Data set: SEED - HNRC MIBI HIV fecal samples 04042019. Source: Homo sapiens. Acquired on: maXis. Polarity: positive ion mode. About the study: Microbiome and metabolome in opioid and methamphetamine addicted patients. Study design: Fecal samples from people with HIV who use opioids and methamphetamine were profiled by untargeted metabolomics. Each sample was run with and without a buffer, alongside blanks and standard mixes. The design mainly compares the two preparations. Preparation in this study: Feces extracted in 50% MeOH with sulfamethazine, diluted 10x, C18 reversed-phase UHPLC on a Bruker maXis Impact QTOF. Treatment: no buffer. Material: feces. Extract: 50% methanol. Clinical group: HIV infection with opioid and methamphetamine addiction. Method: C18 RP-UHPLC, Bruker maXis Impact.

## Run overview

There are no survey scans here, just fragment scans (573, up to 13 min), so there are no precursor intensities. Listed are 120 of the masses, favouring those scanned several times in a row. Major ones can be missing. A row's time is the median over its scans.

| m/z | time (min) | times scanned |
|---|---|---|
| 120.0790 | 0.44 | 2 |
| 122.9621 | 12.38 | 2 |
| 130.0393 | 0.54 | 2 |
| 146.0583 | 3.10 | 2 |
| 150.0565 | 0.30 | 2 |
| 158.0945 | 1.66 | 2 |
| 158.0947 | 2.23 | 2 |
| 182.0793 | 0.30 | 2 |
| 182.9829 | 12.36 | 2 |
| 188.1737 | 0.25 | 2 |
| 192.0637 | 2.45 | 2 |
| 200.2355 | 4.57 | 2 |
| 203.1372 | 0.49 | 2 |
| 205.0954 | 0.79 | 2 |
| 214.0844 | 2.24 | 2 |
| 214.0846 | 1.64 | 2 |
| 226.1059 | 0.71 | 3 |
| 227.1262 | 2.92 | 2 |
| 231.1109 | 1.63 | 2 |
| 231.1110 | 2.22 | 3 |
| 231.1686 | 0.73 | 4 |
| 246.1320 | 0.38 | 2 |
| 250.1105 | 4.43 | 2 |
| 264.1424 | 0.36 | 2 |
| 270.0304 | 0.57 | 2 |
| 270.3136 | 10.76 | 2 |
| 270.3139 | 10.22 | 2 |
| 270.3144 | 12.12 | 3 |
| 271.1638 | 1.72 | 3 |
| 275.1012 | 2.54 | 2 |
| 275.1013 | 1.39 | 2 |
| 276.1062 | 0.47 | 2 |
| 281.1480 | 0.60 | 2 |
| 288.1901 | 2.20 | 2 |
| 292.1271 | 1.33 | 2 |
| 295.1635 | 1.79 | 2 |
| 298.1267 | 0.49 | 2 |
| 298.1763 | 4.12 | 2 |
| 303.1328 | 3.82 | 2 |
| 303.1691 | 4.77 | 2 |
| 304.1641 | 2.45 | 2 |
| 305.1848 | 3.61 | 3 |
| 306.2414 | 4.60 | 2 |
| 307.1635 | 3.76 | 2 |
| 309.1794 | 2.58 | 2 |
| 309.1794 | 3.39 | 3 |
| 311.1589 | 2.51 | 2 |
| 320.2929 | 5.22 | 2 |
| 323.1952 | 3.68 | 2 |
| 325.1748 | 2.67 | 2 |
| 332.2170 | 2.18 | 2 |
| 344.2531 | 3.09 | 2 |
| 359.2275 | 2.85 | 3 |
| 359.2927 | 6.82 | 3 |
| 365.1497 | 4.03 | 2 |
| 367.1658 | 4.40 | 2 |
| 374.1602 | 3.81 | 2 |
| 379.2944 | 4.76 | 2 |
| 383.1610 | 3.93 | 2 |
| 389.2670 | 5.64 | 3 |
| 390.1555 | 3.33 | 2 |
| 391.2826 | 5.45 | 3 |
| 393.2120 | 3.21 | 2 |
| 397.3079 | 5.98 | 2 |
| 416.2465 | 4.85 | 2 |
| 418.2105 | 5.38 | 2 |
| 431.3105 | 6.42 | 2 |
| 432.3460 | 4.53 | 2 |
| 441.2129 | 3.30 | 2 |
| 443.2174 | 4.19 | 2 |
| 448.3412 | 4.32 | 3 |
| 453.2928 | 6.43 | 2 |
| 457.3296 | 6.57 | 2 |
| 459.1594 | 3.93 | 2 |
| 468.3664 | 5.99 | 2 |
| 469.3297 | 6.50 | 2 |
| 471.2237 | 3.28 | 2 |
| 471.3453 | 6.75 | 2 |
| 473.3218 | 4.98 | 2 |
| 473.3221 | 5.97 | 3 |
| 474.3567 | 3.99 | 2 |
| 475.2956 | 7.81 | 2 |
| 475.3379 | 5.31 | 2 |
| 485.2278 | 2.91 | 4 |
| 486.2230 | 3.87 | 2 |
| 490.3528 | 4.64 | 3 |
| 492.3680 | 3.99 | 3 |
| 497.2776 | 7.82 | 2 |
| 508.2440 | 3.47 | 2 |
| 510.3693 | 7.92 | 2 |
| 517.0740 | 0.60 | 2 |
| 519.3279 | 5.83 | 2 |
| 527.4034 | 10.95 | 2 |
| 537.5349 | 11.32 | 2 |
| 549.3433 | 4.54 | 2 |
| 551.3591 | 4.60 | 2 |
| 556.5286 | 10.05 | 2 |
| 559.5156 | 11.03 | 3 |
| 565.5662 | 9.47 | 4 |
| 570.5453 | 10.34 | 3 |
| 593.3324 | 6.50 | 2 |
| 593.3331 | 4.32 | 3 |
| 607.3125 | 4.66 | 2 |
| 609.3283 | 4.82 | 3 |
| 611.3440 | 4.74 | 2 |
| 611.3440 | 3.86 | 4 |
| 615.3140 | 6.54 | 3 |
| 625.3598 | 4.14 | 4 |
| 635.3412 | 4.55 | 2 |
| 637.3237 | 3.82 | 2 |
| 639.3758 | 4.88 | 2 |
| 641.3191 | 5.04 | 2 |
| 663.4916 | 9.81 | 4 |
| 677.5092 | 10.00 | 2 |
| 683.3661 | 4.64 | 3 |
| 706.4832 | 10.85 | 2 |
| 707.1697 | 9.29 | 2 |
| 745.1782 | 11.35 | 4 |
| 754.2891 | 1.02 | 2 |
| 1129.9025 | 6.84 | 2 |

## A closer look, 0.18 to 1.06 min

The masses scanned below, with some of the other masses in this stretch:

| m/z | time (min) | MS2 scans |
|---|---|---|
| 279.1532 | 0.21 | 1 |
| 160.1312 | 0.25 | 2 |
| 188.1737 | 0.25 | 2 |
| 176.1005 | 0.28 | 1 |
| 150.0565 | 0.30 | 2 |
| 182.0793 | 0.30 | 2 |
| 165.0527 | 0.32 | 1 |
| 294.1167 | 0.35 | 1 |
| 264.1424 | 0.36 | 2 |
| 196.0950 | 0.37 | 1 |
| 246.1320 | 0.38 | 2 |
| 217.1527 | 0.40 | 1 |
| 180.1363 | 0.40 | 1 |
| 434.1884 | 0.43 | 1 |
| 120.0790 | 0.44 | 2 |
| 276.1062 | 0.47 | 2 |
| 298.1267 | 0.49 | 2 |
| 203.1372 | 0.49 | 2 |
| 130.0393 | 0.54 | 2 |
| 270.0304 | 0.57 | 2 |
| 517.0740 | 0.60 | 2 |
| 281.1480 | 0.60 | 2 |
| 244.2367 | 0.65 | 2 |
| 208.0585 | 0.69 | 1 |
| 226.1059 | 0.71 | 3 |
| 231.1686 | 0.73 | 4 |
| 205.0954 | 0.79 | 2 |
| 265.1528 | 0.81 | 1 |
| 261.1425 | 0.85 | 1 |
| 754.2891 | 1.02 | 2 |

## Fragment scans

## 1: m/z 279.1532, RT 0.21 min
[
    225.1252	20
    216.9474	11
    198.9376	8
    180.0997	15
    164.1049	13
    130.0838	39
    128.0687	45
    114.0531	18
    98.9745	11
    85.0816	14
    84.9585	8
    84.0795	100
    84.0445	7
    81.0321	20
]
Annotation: Ion C11H23N2O6+, likely [M+H]+ of C11H22N2O6; structure open. (p = 0.94). Likely class: Carboxylic acids and derivatives.
Fragment ions:
  180.0997 = C10H14NO2+
  164.1049 = C10H14NO+
  130.0838 = C6H12NO2+ loss of C5H11NO4
  128.0687 = C6H10NO2+ loss of C5H13NO4
  114.0531 = C5H8NO2+ loss of C6H15NO4
  84.0795 = C5H10N+ loss of C6H13NO6
  81.0321 = C5H5O+
Chance of each structure for C11H22N2O6 [M+H]+:
  44% NC(CCCCNCC(=O)C(O)C(O)CO)C(=O)O
  7% NC(CCCCNCC1(O)OCC(O)C1O)C(=O)O
  49% other

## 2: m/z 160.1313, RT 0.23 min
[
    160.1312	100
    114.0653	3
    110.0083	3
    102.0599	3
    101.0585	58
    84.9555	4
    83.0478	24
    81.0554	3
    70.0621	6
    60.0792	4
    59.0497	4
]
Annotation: Composition C8H18NO2+; not identified further. (p = 1.00).
Fragment ions:
  160.1312 = precursor
  101.0585 = C5H9O2+ loss of C3H9N
  83.0478 = C5H7O+
  60.0792 = C3H10N+ loss of C5H8O2

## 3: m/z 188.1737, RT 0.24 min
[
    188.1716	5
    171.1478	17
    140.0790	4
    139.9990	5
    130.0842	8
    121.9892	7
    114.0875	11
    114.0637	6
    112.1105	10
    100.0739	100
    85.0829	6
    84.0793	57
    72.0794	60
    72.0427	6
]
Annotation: Likely N1-Acetylspermidine, CC(=O)NCCCNCCCCN (C9H21N3O, [M+H]+). (p = 0.85). Likely class: Carboximidic acids and derivatives.
Fragment ions:
  188.1716 = precursor
  171.1478 = C9H19N2O+ loss of NH3
  112.1105 = C7H14N+ loss of C2H8N2O
  100.0739 = C5H10NO+ (piece *CCCNC(C)=O)
  84.0793 = C5H10N+ loss of C4H12N2O
  72.0794 = C4H10N+ (piece *CCCCN)
  72.0427 = C3H6NO+ loss of C6H16N2
Chance of each structure for C9H21N3O [M+H]+:
  85% N1-Acetylspermidine, CC(=O)NCCCNCCCCN
  15% other

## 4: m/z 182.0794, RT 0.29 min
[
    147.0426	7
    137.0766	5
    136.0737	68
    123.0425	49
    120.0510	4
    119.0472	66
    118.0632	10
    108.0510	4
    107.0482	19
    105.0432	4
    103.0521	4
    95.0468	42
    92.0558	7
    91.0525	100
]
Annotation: C9H11NO3, seen as [M+H]+. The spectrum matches Tyrosine, NC(Cc1ccc(O)cc1)C(=O)O (MSI level 2). (Organic acids and derivatives > Carboxylic acids and derivatives).
Fragment ions:
  147.0426 = C9H7O2+ loss of H2O + NH3
  136.0737 = C8H10NO+ tyrosine immonium
  123.0425 = C7H7O2+ loss of C2H5NO
  119.0472 = C8H7O+ loss of CH5NO2
  118.0632 = C8H8N+ loss of CH2O2 + H2O
  107.0482 = C7H7O+ hydroxybenzyl
  103.0521 = C8H7+ loss of CH5NO3
  91.0525 = C7H7+ benzyl/tropylium

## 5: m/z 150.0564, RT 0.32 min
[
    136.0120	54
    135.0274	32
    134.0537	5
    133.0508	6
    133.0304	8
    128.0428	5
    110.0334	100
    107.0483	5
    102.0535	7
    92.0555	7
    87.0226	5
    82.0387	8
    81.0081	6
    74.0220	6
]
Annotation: Ion formula probably C5H12NO2S+. Much of the strong signal is not assigned to this ion.

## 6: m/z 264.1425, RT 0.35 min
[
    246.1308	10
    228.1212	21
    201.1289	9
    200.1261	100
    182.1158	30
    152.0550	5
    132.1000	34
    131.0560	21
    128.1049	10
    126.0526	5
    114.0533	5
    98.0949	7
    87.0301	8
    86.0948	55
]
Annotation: Level 3: related to the [M+H]+ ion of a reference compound, CC(C)(C)C(N)C(=O)OCC(=O)C(O)C(O)C(O)CO, with -CH2O (-30.0106 Da). (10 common, 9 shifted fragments) Ion C11H22NO6+, neutral C11H21NO6. The link is tentative.
Fragment ions:
  246.1308 = C11H20NO5+ loss of H2O
  228.1212 = C11H18NO4+ loss of 2 H2O
  200.1261 = C10H18NO3+ loss of CH2O2 + H2O
  182.1158 = C10H16NO2+
  132.1000 = C6H14NO2+ loss of C5H8O4
  128.1049 = C7H14NO+ loss of C4H8O5
  126.0526 = C6H8NO2+
  98.0949 = C6H12N+ loss of C5H10O6
  86.0948 = C5H12N+ loss of C6H10O6

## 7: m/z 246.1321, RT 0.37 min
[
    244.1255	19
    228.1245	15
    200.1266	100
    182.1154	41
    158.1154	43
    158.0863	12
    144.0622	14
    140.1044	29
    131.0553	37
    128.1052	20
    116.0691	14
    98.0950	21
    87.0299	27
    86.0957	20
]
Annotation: Comes out with scan 6, and the two masses fit one molecule, C11H21NO6, as [M+H]+ there and [M+H-H2O]+ here. So this ion is probably C11H20NO5+.
Fragment ions:
  200.1266 = C10H18NO3+ loss of CH2O2
  182.1154 = C10H16NO2+ loss of CH2O2 + H2O
  158.1154 = C8H16NO2+ loss of C3H4O3
  140.1044 = C8H14NO+ loss of C3H6O4
  128.1052 = C7H14NO+ loss of C4H6O4
  116.0691 = C5H10NO2+ loss of C6H10O3
  98.0950 = C6H12N+ loss of C5H8O5
  86.0957 = C5H12N+ loss of C6H8O5

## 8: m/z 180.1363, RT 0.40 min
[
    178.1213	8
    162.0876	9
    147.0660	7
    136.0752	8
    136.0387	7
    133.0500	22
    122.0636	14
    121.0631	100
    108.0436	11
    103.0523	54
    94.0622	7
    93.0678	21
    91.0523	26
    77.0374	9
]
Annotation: Composition C11H18NO+; not identified further. (p = 0.92).
Fragment ions:
  121.0631 = C8H9O+ loss of C3H9N
  108.0436 = C6H6NO+ loss of C5H12
  103.0523 = C8H7+
  93.0678 = C7H9+ loss of C4H9NO
  91.0523 = C7H7+ loss of C4H11NO
  77.0374 = C6H5+ loss of C5H13NO

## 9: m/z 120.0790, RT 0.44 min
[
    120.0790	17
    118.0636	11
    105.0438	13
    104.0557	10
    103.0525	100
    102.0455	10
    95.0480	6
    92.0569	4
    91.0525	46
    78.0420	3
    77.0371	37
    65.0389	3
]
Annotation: Mass differences fit NH3 to 103.0525. Small ions: 118.0636 C8H8N+, 103.0525 C8H7+, 91.0525 C7H7+, 77.0371 C6H5+. Possible markers: 91.0525 (benzyl or tropylium).

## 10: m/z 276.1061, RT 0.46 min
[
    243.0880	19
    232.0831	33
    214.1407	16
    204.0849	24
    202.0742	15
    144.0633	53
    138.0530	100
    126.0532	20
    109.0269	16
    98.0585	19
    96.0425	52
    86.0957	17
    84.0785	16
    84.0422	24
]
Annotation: Composition C11H18NO7+; not identified further. (p = 0.98).
Fragment ions:
  204.0849 = C8H14NO5+ loss of C3H4O2
  144.0633 = C6H10NO3+ loss of C5H8O4
  138.0530 = C7H8NO2+ loss of C4H10O5
  126.0532 = C6H8NO2+ loss of C5H10O5
  109.0269 = C6H5O2+ loss of C5H13NO5
  98.0585 = C5H8NO+ loss of C6H10O6
  96.0425 = C5H6NO+ loss of C6H12O6
  86.0957 = C5H12N+ loss of C6H6O7
Chance of each structure:
  43% N-Acetylmuramic Acid, CC(=O)NC1C(O)OC(CO)C(O)C1OC(C)C(=O)O as [M+H-H2O]+
  13% (5-acetamido-3,4,6-trihydroxyoxan-2-yl)methyl prop-2-enoate, C=CC(=O)OCC1OC(O)C(NC(C)=O)C(O)C1O as [M+H]+
  4% 2-Acetamido-4-O-(1-carboxyethyl)-2-deoxyglucose, CC(=O)NC1C(O)OC(CO)C(OC(C)C(=O)O)C1O as [M+H-H2O]+
  40% other

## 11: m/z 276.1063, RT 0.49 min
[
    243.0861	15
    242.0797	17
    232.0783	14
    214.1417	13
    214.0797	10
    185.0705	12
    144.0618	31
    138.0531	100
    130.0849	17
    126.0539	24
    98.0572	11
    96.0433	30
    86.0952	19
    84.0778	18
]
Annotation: Composition C11H18NO7+; not identified further. (p = 0.96).
Fragment ions:
  232.0783 = C9H14NO6+ loss of C2H4O
  138.0531 = C7H8NO2+ loss of C4H10O5
  130.0849 = C6H12NO2+ loss of C5H6O5
  126.0539 = C6H8NO2+ loss of C5H10O5
  96.0433 = C5H6NO+ loss of C6H12O6
  86.0952 = C5H12N+ loss of C6H6O7

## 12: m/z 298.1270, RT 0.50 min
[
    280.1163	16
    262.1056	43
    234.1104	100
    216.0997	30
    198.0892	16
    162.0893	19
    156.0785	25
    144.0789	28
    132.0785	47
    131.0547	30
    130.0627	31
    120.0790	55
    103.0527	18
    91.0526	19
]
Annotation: Ion C14H20NO6+, likely [M+H]+ of C14H19NO6; structure open. (p = 0.99). Likely class: Carboxylic acids and derivatives.
Fragment ions:
  280.1163 = C14H18NO5+ loss of H2O
  262.1056 = C14H16NO4+ loss of 2 H2O
  234.1104 = C13H16NO3+ loss of CH2O2 + H2O
  216.0997 = C13H14NO2+
  198.0892 = C13H12NO+
  162.0893 = C10H12NO+ loss of C4H8O5
  156.0785 = C11H10N+
  144.0789 = C10H10N+ loss of C4H10O6
  132.0785 = C9H10N+ loss of C5H10O6
  130.0627 = C9H8N+ loss of C5H12O6
  120.0790 = C8H10N+ loss of C6H10O6
  103.0527 = C8H7+ loss of C6H13NO6
  91.0526 = C7H7+
Chance of each structure for C14H19NO6 [M+H]+:
  28% O=C(O)C(Cc1ccccc1)NCC1(O)OCC(O)C1O
  5% O=CC(NC(Cc1ccccc1)C(=O)O)C(O)C(O)CO (in silico)
  3% O=C(O)C(Cc1ccccc1)N=CC(O)C(O)C(O)CO (in silico)
  64% other

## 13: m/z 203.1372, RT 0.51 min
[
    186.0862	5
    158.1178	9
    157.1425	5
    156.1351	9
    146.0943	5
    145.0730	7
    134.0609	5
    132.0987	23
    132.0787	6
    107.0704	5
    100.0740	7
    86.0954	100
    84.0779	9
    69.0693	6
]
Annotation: Ion C9H19N2O3+, likely [M+H]+ of C9H18N2O3; structure open. (p = 0.91). Likely class: Carboxylic acids and derivatives. This scan alone may not settle the call.
Fragment ions:
  132.0787 = C9H10N+
  100.0740 = C5H10NO+ loss of C4H9NO2
  86.0954 = C5H12N+ loss of C4H7NO3
  69.0693 = C5H9+ loss of C4H10N2O3
Chance of each structure for C9H18N2O3 [M+H]+:
  12% Ala-Ile, CCC(C)C(NC(=O)C(C)N)C(=O)O
  4% Ala-Leu, CC(C)CC(NC(=O)C(C)N)C(=O)O
  84% other

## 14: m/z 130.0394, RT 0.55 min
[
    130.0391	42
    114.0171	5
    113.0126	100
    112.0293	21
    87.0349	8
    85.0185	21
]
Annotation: Mass differences fit NH3 to 113.0126, CH3NO to 85.0185. Formula candidates: C7H4N3+, score 0.16.

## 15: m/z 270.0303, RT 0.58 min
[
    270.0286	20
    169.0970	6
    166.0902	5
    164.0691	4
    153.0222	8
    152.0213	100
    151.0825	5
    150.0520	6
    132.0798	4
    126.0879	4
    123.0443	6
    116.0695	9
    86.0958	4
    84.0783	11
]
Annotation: [M+Na]+ of C8H10FN3O3S; best candidate, uncertain: Emtricitabine, Nc1nc(=O)n(C2CSC(CO)O2)cc1F. (p = 0.58). Likely class: Nucleoside and nucleotide analogues.
Fragment ions:
  270.0286 = precursor
  152.0213 = C4H4FN3NaO+ loss of C4H6O2S
  123.0443 = C4H8FO3+ loss of C4H2N3NaS
  116.0695 = C5H10NO2+ loss of C3FN2NaOS
Chance of each structure for C8H10FN3O3S [M+Na]+:
  58% Emtricitabine, Nc1nc(=O)n(C2CSC(CO)O2)cc1F
  42% other

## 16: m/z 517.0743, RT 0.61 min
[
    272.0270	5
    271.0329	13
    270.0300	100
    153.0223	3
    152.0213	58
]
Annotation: Appears at about the same time as scan 15, and the two masses fit one molecule, C8H10FN3O3S, as [M+Na]+ there and [2M+Na]+ here. That would make the ion C16H20F2N6NaO6S2+.

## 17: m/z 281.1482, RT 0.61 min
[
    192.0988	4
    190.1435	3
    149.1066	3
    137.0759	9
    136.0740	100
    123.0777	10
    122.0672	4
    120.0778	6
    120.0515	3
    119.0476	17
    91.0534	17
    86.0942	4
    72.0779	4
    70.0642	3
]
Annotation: [M+H]+ of C14H20N2O4. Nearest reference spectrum Tyrosyl-Valine, CC(C)C(NC(=O)C(N)Cc1ccc(O)cc1)C(=O)O; the fit is partial, so an isomer is as likely. Belongs to Carboxylic acids and derivatives.
Fragment ions:
  136.0740 = C8H10NO+ loss of C6H11NO3
  119.0476 = C8H7O+ loss of C6H14N2O3
  91.0534 = C7H7+ loss of C7H14N2O4
  70.0642 = C4H8N+

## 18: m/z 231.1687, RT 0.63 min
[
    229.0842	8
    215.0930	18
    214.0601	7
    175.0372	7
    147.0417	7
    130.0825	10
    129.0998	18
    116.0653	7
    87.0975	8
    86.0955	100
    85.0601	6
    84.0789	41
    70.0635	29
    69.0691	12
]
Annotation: Ion C11H23N2O3+, likely [M+H]+ of C11H22N2O3; structure open. (p = 0.94). Likely class: Carboxylic acids and derivatives.
Fragment ions:
  129.0998 = C6H13N2O+ loss of C5H10O2
  86.0955 = C5H12N+ loss of C6H11NO3
  84.0789 = C5H10N+ loss of C6H13NO3
  70.0635 = C4H8N+ loss of C7H15NO3
  69.0691 = C5H9+ loss of C6H14N2O3

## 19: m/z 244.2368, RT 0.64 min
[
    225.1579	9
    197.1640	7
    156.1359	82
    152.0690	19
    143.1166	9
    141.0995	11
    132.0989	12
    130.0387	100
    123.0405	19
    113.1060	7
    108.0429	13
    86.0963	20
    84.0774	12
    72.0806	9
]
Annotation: Small ions: 143.1166 C7H15N2O+, 113.1060 C6H13N2+, 86.0963 C5H12N+, 72.0806 C4H10N+. Possible markers: 86.0963 (leucine or isoleucine immonium).

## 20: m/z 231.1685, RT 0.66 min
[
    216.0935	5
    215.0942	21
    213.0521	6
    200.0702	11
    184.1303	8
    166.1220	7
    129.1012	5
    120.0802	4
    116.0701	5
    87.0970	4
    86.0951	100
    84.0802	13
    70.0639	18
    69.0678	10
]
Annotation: Ion C11H23N2O3+, likely [M+H]+ of C11H22N2O3; structure open. (p = 0.95). Likely class: Carboxylic acids and derivatives.
Fragment ions:
  184.1303 = C10H18NO2+ loss of CH5NO
  129.1012 = C6H13N2O+ loss of C5H10O2
  120.0802 = C8H10N+
  116.0701 = C5H10NO2+ loss of C6H13NO
  86.0951 = C5H12N+ loss of C6H11NO3
  84.0802 = C5H10N+ loss of C6H13NO3
  70.0639 = C4H8N+ loss of C7H15NO3

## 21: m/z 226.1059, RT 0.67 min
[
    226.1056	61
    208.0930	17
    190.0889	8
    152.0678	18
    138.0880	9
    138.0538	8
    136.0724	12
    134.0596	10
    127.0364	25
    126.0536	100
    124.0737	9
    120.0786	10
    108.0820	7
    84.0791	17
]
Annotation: Ion C11H16NO4+, likely [M+H]+ of C11H15NO4; structure open. (p = 0.77).
Fragment ions:
  226.1056 = precursor
  138.0538 = C7H8NO2+ loss of C4H8O2
  126.0536 = C6H8NO2+ loss of C5H8O2
  124.0737 = C7H10NO+ loss of C4H6O3
  120.0786 = C8H10N+ loss of C3H6O4
  84.0791 = C5H10N+ loss of C6H6O4

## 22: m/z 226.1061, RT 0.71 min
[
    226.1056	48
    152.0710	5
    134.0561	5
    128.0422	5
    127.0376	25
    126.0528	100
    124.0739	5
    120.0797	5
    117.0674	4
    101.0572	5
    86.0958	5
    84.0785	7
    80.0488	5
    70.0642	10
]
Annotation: Ion C11H16NO4+, likely [M+H]+ of C11H15NO4; structure open. (p = 0.91).
Fragment ions:
  226.1056 = precursor
  127.0376 = C6H7O3+ loss of C5H9NO
  126.0528 = C6H8NO2+ loss of C5H8O2
  124.0739 = C7H10NO+ loss of C4H6O3
  120.0797 = C8H10N+ loss of C3H6O4
  86.0958 = C5H12N+ loss of C6H4O4
  80.0488 = C5H6N+ loss of C6H10O4
  70.0642 = C4H8N+ loss of C7H8O4
Chance of each structure for C11H15NO4 [M+H]+:
  22% 5-(3-hydroxy-2-methyl-4-oxo-1-pyridinyl)pentanoic acid, Cc1c(O)c(=O)ccn1CCCCC(=O)O
  78% other

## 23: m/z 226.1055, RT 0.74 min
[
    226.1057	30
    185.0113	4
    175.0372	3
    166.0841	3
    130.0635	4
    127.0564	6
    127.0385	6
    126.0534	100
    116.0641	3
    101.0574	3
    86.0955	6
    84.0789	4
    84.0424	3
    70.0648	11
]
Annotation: Ion C11H16NO4+, likely [M+H]+ of C11H15NO4; structure open. (p = 0.91).
Fragment ions:
  226.1057 = precursor
  130.0635 = C9H8N+
  126.0534 = C6H8NO2+ loss of C5H8O2
  86.0955 = C5H12N+ loss of C6H4O4
  84.0789 = C5H10N+ loss of C6H6O4
  70.0648 = C4H8N+ loss of C7H8O4
Chance of each structure for C11H15NO4 [M+H]+:
  22% 5-(3-hydroxy-2-methyl-4-oxo-1-pyridinyl)pentanoic acid, Cc1c(O)c(=O)ccn1CCCCC(=O)O
  78% other

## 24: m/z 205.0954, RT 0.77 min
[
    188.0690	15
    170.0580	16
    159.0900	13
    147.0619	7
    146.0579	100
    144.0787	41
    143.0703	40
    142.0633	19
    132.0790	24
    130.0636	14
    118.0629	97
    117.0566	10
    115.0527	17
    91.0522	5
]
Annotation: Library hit: Tryptophan; C11H12N2O2; [M+H]+; NC(Cc1c[nH]c2ccccc12)C(=O)O. Class: Organoheterocyclic compounds / Indoles and derivatives.
Fragment ions:
  188.0690 = C11H10NO2+ loss of NH3
  170.0580 = C11H8NO+ loss of H2O + NH3
  159.0900 = C10H11N2+ tryptophan immonium
  146.0579 = C9H8NO+ loss of C2H5NO
  144.0787 = C10H10N+ loss of CH3NO2
  143.0703 = C10H9N+•
  142.0633 = C10H8N+ loss of CH5NO2
  132.0790 = C9H10N+ (piece *Cc1c[nH]c2ccccc12)
  130.0636 = C9H8N+ indolylmethyl (quinolinium)
  118.0629 = C8H8N+ (piece *c1c[nH]c2ccccc12)
  115.0527 = C9H7+ loss of C2H6N2O2
  91.0522 = C7H7+ loss of C4H6N2O2

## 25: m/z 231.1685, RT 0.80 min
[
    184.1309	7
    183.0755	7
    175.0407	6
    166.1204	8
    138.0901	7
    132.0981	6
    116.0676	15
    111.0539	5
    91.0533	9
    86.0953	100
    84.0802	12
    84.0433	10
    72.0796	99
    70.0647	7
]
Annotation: Tentative: ValylIsoleucine (C11H22N2O3, [M+H]+), CCC(C)C(NC(=O)C(N)C(C)C)C(=O)O, or a close isomer. Ambiguous: Leucylvaline (CC(C)CC(N)C(=O)NC(C(=O)O)C(C)C) fits too. Compound class: Organic acids and derivatives > Carboxylic acids and derivatives.
Fragment ions:
  86.0953 = C5H12N+ loss of C6H11NO3
  84.0802 = C5H10N+ loss of C6H13NO3
  72.0796 = C4H10N+ loss of C7H13NO3
  70.0647 = C4H8N+ loss of C7H15NO3

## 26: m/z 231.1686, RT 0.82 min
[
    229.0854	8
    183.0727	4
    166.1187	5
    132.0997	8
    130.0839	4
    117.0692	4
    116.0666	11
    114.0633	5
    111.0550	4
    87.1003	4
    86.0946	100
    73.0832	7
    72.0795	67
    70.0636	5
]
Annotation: Tentatively ValylIsoleucine, CCC(C)C(NC(=O)C(N)C(C)C)C(=O)O or a related isomer (C11H22N2O3, [M+H]+). (p = 0.52). Likely class: Carboxylic acids and derivatives.
Fragment ions:
  132.0997 = C6H14NO2+ loss of C5H9NO
  86.0946 = C5H12N+ loss of C6H11NO3
  72.0795 = C4H10N+ loss of C7H13NO3
  70.0636 = C4H8N+ loss of C7H15NO3

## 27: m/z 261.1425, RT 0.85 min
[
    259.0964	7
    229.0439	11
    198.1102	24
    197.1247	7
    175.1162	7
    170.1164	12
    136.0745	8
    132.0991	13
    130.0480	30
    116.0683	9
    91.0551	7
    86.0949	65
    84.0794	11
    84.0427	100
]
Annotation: Tentative: gamma-Glutamylleucine (C11H20N2O5, [M+H]+), CC(C)CC(N=C(O)CCC(N)C(=O)O)C(=O)O, or a close isomer. Compound class: Carboxylic acids and derivatives.
Fragment ions:
  198.1102 = C10H16NO3+ loss of CH5NO2
  170.1164 = C9H16NO2+ loss of C2H5NO3
  130.0480 = C5H8NO3+ loss of C6H13NO2
  86.0949 = C5H12N+ loss of C6H9NO5
  84.0427 = C4H6NO+ loss of C7H15NO4

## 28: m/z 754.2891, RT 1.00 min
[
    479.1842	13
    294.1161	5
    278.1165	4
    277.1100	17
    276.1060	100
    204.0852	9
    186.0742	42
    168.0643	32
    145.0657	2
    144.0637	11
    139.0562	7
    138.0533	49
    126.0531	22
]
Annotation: Tentatively CC(=O)NC1C(OC2C(CO)OC(O)C(NC(C)=O)C2OC(C)C(=O)O)OC(CO)C(OC2OC(CO)C(O)C(OC(C)C(=O)O)C2NC(C)=O)C1O or a related isomer (C30H49N3O20, [M+H-H2O]+). (p = 0.52). Likely class: Organooxygen compounds.
Fragment ions:
  294.1161 = C11H20NO8+
  276.1060 = C11H18NO7+
  204.0852 = C8H14NO5+
  186.0742 = C8H12NO4+
  168.0643 = C8H10NO3+
  144.0637 = C6H10NO3+
  138.0533 = C7H8NO2+
  126.0531 = C6H8NO2+
Chance of each structure for C30H49N3O20 [M+H-H2O]+:
  23% CC(=O)NC1C(OC2C(CO)OC(O)C(NC(C)=O)C2OC(C)C(=O)O)OC(CO)C(OC2OC(CO)C(O)C(OC(C)C(=O)O)C2NC(C)=O)C1O
  77% other

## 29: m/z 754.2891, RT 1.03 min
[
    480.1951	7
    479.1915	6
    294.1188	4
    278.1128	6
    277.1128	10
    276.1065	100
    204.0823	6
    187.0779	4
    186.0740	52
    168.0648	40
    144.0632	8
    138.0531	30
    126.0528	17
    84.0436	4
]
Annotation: Tentatively CC(=O)NC1C(OC2C(CO)OC(O)C(NC(C)=O)C2OC(C)C(=O)O)OC(CO)C(OC2OC(CO)C(O)C(OC(C)C(=O)O)C2NC(C)=O)C1O or a related isomer (C30H49N3O20, [M+H-H2O]+). (p = 0.52). Likely class: Organooxygen compounds.
Fragment ions:
  479.1915 = C17H35O15+
  276.1065 = C14H16N2O4+•
  186.0740 = C8H12NO4+
  144.0632 = C6H10NO3+
  138.0531 = C7H8NO2+
  126.0528 = C6H8NO2+
  84.0436 = C4H6NO+
Chance of each structure for C30H49N3O20 [M+H-H2O]+:
  23% CC(=O)NC1C(OC2C(CO)OC(O)C(NC(C)=O)C2OC(C)C(=O)O)OC(CO)C(OC2OC(CO)C(O)C(OC(C)C(=O)O)C2NC(C)=O)C1O
  77% other

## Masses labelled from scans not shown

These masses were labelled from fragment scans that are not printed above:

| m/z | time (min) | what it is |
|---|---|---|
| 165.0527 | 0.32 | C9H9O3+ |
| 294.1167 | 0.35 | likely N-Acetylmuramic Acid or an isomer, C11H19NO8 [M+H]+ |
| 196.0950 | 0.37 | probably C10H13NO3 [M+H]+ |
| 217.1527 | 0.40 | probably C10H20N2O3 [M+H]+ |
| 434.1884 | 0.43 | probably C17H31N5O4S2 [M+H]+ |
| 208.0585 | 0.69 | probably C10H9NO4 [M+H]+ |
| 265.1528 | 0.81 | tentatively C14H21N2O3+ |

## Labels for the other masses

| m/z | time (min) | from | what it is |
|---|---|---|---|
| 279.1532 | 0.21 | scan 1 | probably C11H22N2O6 [M+H]+ |
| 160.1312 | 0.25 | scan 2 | C8H18NO2+ |
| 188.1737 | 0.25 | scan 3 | likely N1-Acetylspermidine, C9H21N3O [M+H]+ |
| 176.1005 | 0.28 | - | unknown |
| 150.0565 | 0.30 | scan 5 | tentatively C5H12NO2S+ (the spectrum may be mixed) |
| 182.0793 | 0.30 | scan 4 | putatively Tyrosine, C9H11NO3 [M+H]+ |
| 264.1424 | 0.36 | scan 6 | probably C11H21NO6 [M+H]+ |
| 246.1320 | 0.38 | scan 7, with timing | probably [M+H-H2O]+ of the molecule that gives 264.1424 (C11H21NO6) |
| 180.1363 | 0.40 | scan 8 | C11H18NO+ |
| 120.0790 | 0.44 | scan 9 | unknown |
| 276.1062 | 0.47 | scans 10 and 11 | C11H18NO7+ |
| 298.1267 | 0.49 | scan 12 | probably C14H19NO6 [M+H]+ |
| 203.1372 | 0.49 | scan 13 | probably C9H18N2O3 [M+H]+ |
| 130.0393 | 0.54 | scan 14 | unknown |
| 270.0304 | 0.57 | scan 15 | tentatively Emtricitabine, C8H10FN3O3S [M+Na]+ |
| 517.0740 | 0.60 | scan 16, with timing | probably [2M+Na]+ of the molecule that gives 270.0304 (tentatively Emtricitabine) |
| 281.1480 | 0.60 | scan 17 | tentatively Tyrosyl-Valine or an isomer, C14H20N2O4 [M+H]+ |
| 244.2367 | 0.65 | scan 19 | unknown |
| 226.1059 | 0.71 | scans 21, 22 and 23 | probably C11H15NO4 [M+H]+ |
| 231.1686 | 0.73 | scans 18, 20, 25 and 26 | tentatively ValylIsoleucine or an isomer, C11H22N2O3 [M+H]+ |
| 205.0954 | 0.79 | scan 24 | putatively Tryptophan, C11H12N2O2 [M+H]+ |
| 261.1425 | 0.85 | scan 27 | tentatively gamma-Glutamylleucine or an isomer, C11H20N2O5 [M+H]+ |
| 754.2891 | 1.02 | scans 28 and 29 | tentatively CC(=O)NC1C(OC2C(CO)OC(O)C(NC(C)=O)C2OC(C)C(=O)O)OC(CO)C(OC2OC(CO)C(O)C(OC(C)C(=O)O)C2NC(C)=O)C1O or an isomer, C30H49N3O20 [M+H-H2O]+ |

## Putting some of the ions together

- At 0.36 min, 2 masses probably come from one molecule, C11H21NO6: 264.1424 [M+H]+ and 246.1320 [M+H-H2O]+.
- At 0.57 min, 2 masses probably come from one molecule, tentatively Emtricitabine (C8H10FN3O3S): 270.0304 [M+Na]+ and 517.0740 [2M+Na]+.